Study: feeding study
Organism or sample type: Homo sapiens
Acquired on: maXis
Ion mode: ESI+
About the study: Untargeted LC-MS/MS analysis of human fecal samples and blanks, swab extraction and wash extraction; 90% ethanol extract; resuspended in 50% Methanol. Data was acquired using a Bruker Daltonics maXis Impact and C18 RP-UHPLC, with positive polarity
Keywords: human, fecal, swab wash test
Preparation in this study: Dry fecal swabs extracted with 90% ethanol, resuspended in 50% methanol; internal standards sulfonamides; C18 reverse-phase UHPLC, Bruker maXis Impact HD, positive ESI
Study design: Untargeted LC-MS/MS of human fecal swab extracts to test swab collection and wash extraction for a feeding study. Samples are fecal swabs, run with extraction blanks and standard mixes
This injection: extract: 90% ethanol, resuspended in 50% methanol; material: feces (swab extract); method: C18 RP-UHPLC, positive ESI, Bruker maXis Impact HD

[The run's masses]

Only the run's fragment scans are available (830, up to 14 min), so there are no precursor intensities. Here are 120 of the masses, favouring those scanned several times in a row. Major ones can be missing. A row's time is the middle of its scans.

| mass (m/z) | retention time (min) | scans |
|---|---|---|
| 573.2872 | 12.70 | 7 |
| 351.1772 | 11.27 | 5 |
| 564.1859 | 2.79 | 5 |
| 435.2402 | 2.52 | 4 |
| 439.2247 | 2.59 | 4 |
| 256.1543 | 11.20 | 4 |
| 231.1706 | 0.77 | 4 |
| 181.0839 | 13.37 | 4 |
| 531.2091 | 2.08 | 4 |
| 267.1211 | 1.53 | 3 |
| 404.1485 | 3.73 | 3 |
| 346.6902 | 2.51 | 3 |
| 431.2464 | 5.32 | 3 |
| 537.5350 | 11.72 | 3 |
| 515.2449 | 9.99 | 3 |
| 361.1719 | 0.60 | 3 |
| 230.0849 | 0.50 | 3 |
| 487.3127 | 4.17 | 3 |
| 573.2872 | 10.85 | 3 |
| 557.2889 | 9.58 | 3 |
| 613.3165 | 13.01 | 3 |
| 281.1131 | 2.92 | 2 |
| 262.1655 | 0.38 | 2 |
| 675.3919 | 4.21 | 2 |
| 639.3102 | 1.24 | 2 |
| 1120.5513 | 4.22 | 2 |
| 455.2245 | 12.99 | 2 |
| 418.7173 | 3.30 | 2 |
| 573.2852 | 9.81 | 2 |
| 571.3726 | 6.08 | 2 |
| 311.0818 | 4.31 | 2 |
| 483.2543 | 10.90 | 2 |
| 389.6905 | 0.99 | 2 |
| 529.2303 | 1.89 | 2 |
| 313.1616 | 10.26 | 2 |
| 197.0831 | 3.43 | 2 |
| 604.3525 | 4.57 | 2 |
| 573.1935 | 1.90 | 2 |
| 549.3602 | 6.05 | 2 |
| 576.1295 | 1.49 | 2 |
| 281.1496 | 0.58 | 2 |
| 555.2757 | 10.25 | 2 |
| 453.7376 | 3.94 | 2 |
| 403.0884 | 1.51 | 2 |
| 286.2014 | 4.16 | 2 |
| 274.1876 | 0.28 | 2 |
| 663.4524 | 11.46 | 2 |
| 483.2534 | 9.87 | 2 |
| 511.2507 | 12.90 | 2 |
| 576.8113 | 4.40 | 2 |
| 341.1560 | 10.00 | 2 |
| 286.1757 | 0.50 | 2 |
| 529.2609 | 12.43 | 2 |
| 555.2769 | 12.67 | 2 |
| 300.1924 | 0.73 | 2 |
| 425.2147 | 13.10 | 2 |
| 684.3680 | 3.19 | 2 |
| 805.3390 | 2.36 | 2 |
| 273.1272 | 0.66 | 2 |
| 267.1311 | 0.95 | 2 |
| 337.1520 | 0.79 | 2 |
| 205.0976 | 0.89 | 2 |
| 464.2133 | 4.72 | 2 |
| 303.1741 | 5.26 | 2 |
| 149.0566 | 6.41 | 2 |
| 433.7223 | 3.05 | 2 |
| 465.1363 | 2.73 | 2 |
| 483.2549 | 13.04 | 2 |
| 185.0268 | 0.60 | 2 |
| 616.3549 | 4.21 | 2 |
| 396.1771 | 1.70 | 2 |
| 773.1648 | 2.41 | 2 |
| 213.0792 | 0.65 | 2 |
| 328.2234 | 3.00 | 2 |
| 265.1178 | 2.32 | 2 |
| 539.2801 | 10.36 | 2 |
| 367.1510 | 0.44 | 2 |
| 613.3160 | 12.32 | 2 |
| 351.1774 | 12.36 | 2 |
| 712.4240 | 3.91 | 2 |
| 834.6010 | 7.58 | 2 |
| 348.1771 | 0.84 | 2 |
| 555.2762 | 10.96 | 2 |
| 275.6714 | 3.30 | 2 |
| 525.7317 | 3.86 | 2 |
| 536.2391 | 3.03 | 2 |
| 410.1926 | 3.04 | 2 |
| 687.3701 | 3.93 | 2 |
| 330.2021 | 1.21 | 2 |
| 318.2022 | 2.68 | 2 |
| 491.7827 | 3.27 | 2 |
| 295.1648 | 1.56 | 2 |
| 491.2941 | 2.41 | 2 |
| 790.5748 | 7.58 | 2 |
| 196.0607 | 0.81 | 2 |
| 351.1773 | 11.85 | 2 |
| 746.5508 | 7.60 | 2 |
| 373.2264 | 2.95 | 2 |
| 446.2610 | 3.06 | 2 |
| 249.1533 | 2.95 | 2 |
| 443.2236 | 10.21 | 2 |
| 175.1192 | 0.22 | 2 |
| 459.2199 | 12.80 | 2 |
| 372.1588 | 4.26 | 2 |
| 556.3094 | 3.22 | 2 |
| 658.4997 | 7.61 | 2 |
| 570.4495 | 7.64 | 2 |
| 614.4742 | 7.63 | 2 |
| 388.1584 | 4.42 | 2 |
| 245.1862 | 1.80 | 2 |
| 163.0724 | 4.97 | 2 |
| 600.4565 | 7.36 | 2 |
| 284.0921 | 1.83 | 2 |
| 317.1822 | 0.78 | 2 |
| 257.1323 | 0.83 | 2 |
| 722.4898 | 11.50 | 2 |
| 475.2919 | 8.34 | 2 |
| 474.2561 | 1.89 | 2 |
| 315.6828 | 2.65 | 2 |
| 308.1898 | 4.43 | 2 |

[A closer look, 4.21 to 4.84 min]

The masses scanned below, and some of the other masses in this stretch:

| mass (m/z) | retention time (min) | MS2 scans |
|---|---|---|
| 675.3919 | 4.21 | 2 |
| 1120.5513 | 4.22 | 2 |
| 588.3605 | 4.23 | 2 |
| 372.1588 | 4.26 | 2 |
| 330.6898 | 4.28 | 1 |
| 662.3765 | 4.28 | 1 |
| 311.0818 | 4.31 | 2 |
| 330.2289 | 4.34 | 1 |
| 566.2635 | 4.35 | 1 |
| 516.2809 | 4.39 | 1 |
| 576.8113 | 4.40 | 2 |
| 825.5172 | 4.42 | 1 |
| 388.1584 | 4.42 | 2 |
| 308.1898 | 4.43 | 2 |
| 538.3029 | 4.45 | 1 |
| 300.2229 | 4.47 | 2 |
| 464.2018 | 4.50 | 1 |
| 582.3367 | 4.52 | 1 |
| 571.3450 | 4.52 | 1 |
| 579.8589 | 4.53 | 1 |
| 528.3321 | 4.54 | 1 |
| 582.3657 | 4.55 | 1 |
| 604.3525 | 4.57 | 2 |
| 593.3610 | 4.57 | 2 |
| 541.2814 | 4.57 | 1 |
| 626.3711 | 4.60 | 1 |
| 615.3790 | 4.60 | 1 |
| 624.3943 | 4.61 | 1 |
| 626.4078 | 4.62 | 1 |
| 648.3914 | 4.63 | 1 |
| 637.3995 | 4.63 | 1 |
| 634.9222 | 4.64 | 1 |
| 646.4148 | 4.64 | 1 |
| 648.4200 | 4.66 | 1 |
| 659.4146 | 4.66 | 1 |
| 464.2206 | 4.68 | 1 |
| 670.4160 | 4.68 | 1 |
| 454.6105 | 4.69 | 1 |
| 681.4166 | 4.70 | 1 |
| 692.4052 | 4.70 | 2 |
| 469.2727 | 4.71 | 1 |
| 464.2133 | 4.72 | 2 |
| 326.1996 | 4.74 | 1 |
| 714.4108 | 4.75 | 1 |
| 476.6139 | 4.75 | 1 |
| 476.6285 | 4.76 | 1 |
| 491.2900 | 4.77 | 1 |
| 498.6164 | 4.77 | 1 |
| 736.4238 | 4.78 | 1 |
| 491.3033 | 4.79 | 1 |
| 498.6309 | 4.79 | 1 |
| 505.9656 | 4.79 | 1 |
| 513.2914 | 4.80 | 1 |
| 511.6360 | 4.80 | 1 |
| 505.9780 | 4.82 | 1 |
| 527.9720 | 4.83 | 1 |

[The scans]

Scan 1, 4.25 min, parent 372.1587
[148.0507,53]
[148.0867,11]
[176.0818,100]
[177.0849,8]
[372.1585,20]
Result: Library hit: Trazodone; C19H22ClN5O; [M+H]+; O=c1n(CCCN2CCN(c3cccc(Cl)c3)CC2)nc2ccccn12.
Peak formulas, by exact mass: 148.0507 C7H6N3O+ (*Cn1nc2ccccn2c1=O) | 148.0867 C8H10N3+ | 176.0818 C9H10N3O+ (*CCCn1nc2ccccn2c1=O) | 372.1585 precursor

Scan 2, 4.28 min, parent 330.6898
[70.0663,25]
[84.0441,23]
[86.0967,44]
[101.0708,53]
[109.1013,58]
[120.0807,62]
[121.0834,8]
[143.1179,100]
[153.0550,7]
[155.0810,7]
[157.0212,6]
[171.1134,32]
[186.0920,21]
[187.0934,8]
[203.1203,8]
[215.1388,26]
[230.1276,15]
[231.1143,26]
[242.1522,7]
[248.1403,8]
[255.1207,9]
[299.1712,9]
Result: Low-mass fragments fit 120.0807 C8H10N+, 109.1013 C8H13+, 101.0708 C4H9N2O+, 86.0967 C5H12N+, 84.0441 C4H6NO+. Often a marker: 120.0807 (phenylalanine immonium), 86.0967 (leucine or isoleucine immonium), 84.0441 (glutamate or glutamine fragment); isomers are possible.

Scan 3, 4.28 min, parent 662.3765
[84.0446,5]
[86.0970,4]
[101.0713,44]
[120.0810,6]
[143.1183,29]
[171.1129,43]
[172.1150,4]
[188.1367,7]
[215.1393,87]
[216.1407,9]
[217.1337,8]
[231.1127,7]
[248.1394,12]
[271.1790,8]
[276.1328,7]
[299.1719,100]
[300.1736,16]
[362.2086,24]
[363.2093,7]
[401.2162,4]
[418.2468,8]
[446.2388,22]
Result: Low-mass fragments fit 120.0810 C8H10N+, 101.0713 C4H9N2O+, 84.0446 C4H6NO+.

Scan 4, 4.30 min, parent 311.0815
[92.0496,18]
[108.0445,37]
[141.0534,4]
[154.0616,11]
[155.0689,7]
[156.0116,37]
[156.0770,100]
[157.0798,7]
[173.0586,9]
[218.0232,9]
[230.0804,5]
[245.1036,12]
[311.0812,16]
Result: [M+H]+ of C12H14N4O4S, probably Sulfadimethoxine, COc1cc(NS(=O)(=O)c2ccc(N)cc2)nc(OC)n1. Class: Benzene and substituted derivatives.
Possible structures for C12H14N4O4S [M+H]+ (probability): Sulfadimethoxine, COc1cc(NS(=O)(=O)c2ccc(N)cc2)nc(OC)n1 (0.79) | sulphamoprine, COc1cc(OC)nc(NS(=O)(=O)c2ccc(N)cc2)n1 (0.09) | Sulfadoxine, COc1ncnc(NS(=O)(=O)c2ccc(N)cc2)c1OC (0.05) | something else (0.07)
Peak formulas, by exact mass: 92.0496 C6H6N+ (*c1ccc(N)cc1) | 108.0445 C6H6NO+ | 154.0616 C6H8N3O2+ (*Nc1cc(OC)nc(OC)n1) | 156.0116 C6H6NO2S+ (*S(=O)(=O)c1ccc(N)cc1) | 156.0770 C6H10N3O2+ (*Nc1cc(OC)nc(OC)n1) | 218.0232 C6H8N3O4S+ (*S(=O)(=O)Nc1cc(OC)nc(OC)n1) | 245.1036 C12H13N4O2+ (H2O2S lost) | 311.0812 precursor

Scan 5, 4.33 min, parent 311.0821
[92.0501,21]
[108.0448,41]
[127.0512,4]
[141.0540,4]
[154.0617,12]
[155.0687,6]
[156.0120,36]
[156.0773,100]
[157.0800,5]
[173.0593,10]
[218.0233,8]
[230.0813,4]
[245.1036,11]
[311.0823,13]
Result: [M+H]+ of C12H14N4O4S, probably Sulfadimethoxine, COc1cc(NS(=O)(=O)c2ccc(N)cc2)nc(OC)n1.
Possible structures for C12H14N4O4S [M+H]+ (probability): Sulfadimethoxine, COc1cc(NS(=O)(=O)c2ccc(N)cc2)nc(OC)n1 (0.79) | sulphamoprine, COc1cc(OC)nc(NS(=O)(=O)c2ccc(N)cc2)n1 (0.09) | Sulfadoxine, COc1ncnc(NS(=O)(=O)c2ccc(N)cc2)c1OC (0.05) | something else (0.07)
Peak formulas, by exact mass: 92.0501 C6H6N+ (*c1ccc(N)cc1) | 108.0448 C6H6NO+ | 127.0512 C5H7N2O2+ | 141.0540 C7H9O3+ | 154.0617 C6H8N3O2+ (*Nc1cc(OC)nc(OC)n1) | 156.0120 C6H6NO2S+ (*S(=O)(=O)c1ccc(N)cc1) | 156.0773 C6H10N3O2+ (*Nc1cc(OC)nc(OC)n1) | 218.0233 C6H8N3O4S+ (*S(=O)(=O)Nc1cc(OC)nc(OC)n1) | 245.1036 C12H13N4O2+ (H2O2S lost) | 311.0823 precursor

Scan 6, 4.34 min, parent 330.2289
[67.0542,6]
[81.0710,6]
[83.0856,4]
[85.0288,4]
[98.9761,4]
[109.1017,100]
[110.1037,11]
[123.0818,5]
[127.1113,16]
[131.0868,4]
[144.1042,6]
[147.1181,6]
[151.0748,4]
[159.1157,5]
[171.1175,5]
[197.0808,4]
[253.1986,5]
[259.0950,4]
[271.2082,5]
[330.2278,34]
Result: Best ion formula, uncertain: C17H32NO5+. This spectrum alone may not be enough to confirm it.
Peak formulas, by exact mass: 67.0542 C5H7+ | 81.0710 C6H9+ | 83.0856 C6H11+ | 85.0288 C4H5O2+ | 109.1017 C8H13+ | 127.1113 C8H15O+ | 151.0748 C9H11O2+ | 171.1175 C13H15+ | 330.2278 precursor

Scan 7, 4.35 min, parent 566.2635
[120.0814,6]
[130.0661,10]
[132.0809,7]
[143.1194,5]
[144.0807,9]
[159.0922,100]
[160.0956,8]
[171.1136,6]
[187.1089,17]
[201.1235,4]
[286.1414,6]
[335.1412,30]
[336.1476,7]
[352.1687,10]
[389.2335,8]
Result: Likely formula C29H35N5O7 ([M+H]+, ion C29H36N5O7+).
Possible structures for C29H35N5O7 [M+H]+ (probability): CC(C)C(NC(=O)C(N)CC(=O)O)C(=O)NC(Cc1c[nH]c2ccccc12)C(=O)NC(Cc1ccccc1)C(=O)O (in silico) (0.13) | CC(C)C(N)C(=O)NC(CC(=O)O)C(=O)NC(Cc1c[nH]c2ccccc12)C(=O)NC(Cc1ccccc1)C(=O)O (in silico) (0.05) | something else (0.82)
Peak formulas, by exact mass: 120.0814 C8H10N+ | 130.0661 C9H8N+ | 132.0809 C9H10N+ | 144.0807 C10H10N+ | 159.0922 C10H11N2+ | 171.1136 C8H15N2O2+ | 187.1089 C8H15N2O3+ | 201.1235 C9H17N2O3+ | 335.1412 C20H19N2O3+ | 352.1687 C25H22NO+

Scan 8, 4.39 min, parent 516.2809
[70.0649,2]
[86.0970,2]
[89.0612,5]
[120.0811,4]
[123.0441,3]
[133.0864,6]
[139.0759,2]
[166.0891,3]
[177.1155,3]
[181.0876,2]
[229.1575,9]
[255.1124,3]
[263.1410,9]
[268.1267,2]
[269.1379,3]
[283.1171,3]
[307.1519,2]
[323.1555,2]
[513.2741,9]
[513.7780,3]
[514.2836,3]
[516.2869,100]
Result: Low-mass fragments fit 133.0864 C6H13O3+, 120.0811 C8H10N+, 86.0970 C5H12N+, 70.0649 C4H8N+. Often a marker: 133.0864 (polyethylene glycol unit), 120.0811 (phenylalanine immonium), 86.0970 (leucine or isoleucine immonium); isomers are possible.

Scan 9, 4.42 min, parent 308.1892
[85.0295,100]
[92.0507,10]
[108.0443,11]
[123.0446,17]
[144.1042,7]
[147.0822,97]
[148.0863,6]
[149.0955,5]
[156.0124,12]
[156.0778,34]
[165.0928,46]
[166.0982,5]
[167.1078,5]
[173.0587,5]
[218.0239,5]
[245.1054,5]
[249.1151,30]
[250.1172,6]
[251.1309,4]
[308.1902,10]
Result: Losses from the precursor: C3H9N to 249.1151. Low-mass fragments fit 85.0295 C4H5O2+.

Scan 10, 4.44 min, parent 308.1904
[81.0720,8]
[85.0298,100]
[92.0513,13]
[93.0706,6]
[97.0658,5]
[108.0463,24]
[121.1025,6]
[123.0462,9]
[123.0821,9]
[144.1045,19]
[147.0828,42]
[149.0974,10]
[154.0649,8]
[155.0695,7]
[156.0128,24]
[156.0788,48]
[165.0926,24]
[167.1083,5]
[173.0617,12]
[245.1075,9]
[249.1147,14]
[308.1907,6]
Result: Low-mass fragments fit 97.0658 C6H9O+, 93.0706 C7H9+.

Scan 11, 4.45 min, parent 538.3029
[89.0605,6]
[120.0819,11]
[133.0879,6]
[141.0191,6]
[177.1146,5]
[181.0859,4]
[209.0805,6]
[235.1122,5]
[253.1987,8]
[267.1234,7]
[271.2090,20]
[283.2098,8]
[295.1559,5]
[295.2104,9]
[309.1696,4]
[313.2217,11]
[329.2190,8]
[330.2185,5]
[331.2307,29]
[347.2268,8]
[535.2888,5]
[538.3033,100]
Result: Low-mass fragments fit 141.0191 C6H5O4+, 120.0819 C8H10N+, 89.0605 C4H9O2+. Often a marker: 120.0819 (phenylalanine immonium), 89.0605 (polyethylene glycol unit); isomers are possible.

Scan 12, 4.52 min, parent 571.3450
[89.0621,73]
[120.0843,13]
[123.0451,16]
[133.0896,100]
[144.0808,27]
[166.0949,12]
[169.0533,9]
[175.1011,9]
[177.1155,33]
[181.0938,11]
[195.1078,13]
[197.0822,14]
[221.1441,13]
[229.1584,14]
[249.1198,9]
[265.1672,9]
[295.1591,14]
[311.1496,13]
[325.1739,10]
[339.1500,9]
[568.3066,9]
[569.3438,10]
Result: Low-mass fragments fit 144.0808 C10H10N+, 123.0451 C7H7O2+.

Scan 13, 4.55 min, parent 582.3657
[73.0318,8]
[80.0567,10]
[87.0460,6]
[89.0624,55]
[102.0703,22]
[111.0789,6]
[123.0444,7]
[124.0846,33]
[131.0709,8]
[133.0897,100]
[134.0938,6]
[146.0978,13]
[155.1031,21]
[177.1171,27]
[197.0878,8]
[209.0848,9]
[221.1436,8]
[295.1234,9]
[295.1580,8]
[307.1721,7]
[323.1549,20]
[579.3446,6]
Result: Best ion formula, uncertain: C31H52NO9+. This scan alone may not settle the call.

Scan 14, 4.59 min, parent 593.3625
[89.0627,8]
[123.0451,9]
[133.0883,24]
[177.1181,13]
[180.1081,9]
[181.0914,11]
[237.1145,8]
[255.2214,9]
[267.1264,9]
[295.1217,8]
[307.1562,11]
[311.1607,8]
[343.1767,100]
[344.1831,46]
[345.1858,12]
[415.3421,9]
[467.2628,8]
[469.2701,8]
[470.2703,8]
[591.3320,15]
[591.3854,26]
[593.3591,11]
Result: Low-mass fragments fit 123.0451 C7H7O2+.

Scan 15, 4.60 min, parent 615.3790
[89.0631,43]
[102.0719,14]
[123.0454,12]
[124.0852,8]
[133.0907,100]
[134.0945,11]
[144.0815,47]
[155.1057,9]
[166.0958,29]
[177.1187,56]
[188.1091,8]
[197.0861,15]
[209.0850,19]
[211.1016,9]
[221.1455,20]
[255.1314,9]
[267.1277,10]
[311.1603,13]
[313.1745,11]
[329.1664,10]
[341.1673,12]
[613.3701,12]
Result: Low-mass fragments fit 144.0815 C10H10N+.

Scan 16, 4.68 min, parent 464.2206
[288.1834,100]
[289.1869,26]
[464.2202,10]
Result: Tentative formulas, best first: C24H35NO6P+ 0.13.

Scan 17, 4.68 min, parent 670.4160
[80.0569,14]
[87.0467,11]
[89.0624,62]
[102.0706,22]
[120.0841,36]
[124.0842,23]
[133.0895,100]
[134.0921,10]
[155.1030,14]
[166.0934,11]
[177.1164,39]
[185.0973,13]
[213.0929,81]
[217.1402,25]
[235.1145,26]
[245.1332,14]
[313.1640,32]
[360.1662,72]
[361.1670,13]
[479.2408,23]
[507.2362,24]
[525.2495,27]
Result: Unassigned.

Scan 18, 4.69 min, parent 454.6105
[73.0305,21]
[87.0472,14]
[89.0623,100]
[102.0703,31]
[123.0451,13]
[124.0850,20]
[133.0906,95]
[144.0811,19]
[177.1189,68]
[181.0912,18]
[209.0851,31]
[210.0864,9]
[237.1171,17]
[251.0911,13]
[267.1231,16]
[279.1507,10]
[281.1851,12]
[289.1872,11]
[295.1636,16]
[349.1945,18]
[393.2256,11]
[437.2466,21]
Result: Low-mass fragments fit 144.0811 C10H10N+, 123.0451 C7H7O2+.

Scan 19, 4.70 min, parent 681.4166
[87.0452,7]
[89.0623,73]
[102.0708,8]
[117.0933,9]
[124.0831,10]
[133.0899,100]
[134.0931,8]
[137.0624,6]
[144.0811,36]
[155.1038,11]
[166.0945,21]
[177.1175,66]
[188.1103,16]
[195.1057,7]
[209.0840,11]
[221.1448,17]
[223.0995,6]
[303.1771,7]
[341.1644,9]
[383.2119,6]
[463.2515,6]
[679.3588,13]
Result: Low-mass fragments fit 144.0811 C10H10N+, 87.0452 C4H7O2+.

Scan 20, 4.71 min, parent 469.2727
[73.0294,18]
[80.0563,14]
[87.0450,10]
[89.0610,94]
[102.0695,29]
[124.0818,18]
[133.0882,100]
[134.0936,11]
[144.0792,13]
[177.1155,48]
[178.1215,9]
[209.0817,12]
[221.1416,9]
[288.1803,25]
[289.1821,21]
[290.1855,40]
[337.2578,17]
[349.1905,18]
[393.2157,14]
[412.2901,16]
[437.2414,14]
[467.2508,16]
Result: Low-mass fragments fit 87.0450 C4H7O2+, 73.0294 C3H5O2+.

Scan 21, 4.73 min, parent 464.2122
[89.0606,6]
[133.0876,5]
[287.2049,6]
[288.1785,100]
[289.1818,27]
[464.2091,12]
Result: Losses from the precursor: C6H8O6 to 288.1785. Low-mass fragments fit 89.0606 C4H9O2+.

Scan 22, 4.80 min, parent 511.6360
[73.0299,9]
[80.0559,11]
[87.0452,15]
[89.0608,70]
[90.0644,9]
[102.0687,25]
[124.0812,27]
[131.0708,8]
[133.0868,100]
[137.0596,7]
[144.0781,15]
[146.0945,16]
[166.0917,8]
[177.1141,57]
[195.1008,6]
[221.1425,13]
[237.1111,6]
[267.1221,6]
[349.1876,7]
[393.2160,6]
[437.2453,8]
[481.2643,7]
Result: Low-mass fragments fit 133.0868 C6H13O3+, 131.0708 C6H11O3+, 89.0608 C4H9O2+. Often a marker: 133.0868 (polyethylene glycol unit), 89.0608 (polyethylene glycol unit); isomers are possible.

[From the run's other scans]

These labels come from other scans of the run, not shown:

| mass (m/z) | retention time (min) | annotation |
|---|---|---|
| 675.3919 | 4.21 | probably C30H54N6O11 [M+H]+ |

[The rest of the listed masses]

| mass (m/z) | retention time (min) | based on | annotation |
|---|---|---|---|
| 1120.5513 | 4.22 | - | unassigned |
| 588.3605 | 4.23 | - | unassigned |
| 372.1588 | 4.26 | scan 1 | putatively Trazodone, C19H22ClN5O [M+H]+ |
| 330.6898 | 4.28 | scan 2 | unassigned |
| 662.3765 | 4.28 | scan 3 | unassigned |
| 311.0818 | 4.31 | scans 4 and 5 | likely Sulfadimethoxine, C12H14N4O4S [M+H]+, often an added standard |
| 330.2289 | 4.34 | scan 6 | tentatively C17H32NO5+ |
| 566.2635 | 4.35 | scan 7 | probably C29H35N5O7 [M+H]+ |
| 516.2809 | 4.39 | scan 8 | unassigned |
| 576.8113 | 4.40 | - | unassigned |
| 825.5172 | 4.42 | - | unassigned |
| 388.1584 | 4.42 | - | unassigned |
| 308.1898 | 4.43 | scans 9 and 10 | unassigned |
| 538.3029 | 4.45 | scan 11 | unassigned |
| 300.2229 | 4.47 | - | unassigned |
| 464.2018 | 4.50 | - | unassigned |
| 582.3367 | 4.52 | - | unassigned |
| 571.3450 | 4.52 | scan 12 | unassigned |
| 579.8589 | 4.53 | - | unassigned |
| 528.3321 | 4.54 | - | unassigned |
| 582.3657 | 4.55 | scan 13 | tentatively C31H52NO9+ |
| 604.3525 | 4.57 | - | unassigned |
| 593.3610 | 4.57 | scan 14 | unassigned |
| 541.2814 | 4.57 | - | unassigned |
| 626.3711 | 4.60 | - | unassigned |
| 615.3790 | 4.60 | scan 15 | unassigned |
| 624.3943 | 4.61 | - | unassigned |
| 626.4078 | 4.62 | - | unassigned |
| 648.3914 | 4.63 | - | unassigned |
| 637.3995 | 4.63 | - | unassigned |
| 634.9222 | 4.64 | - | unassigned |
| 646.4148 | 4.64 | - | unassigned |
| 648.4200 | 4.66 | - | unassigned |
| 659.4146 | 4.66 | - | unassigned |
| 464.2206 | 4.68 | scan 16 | unassigned |
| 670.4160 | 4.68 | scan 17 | unassigned |
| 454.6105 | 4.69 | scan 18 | unassigned |
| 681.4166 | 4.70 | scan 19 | unassigned |
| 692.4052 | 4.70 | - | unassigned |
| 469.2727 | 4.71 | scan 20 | unassigned |
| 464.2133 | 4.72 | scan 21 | unassigned |
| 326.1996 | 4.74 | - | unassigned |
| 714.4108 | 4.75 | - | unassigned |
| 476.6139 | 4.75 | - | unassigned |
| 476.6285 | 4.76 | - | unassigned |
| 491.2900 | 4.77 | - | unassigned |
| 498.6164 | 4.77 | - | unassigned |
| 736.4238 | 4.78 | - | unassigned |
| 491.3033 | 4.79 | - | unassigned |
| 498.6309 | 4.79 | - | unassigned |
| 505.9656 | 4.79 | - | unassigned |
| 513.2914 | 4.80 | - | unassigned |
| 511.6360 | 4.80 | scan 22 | unassigned |
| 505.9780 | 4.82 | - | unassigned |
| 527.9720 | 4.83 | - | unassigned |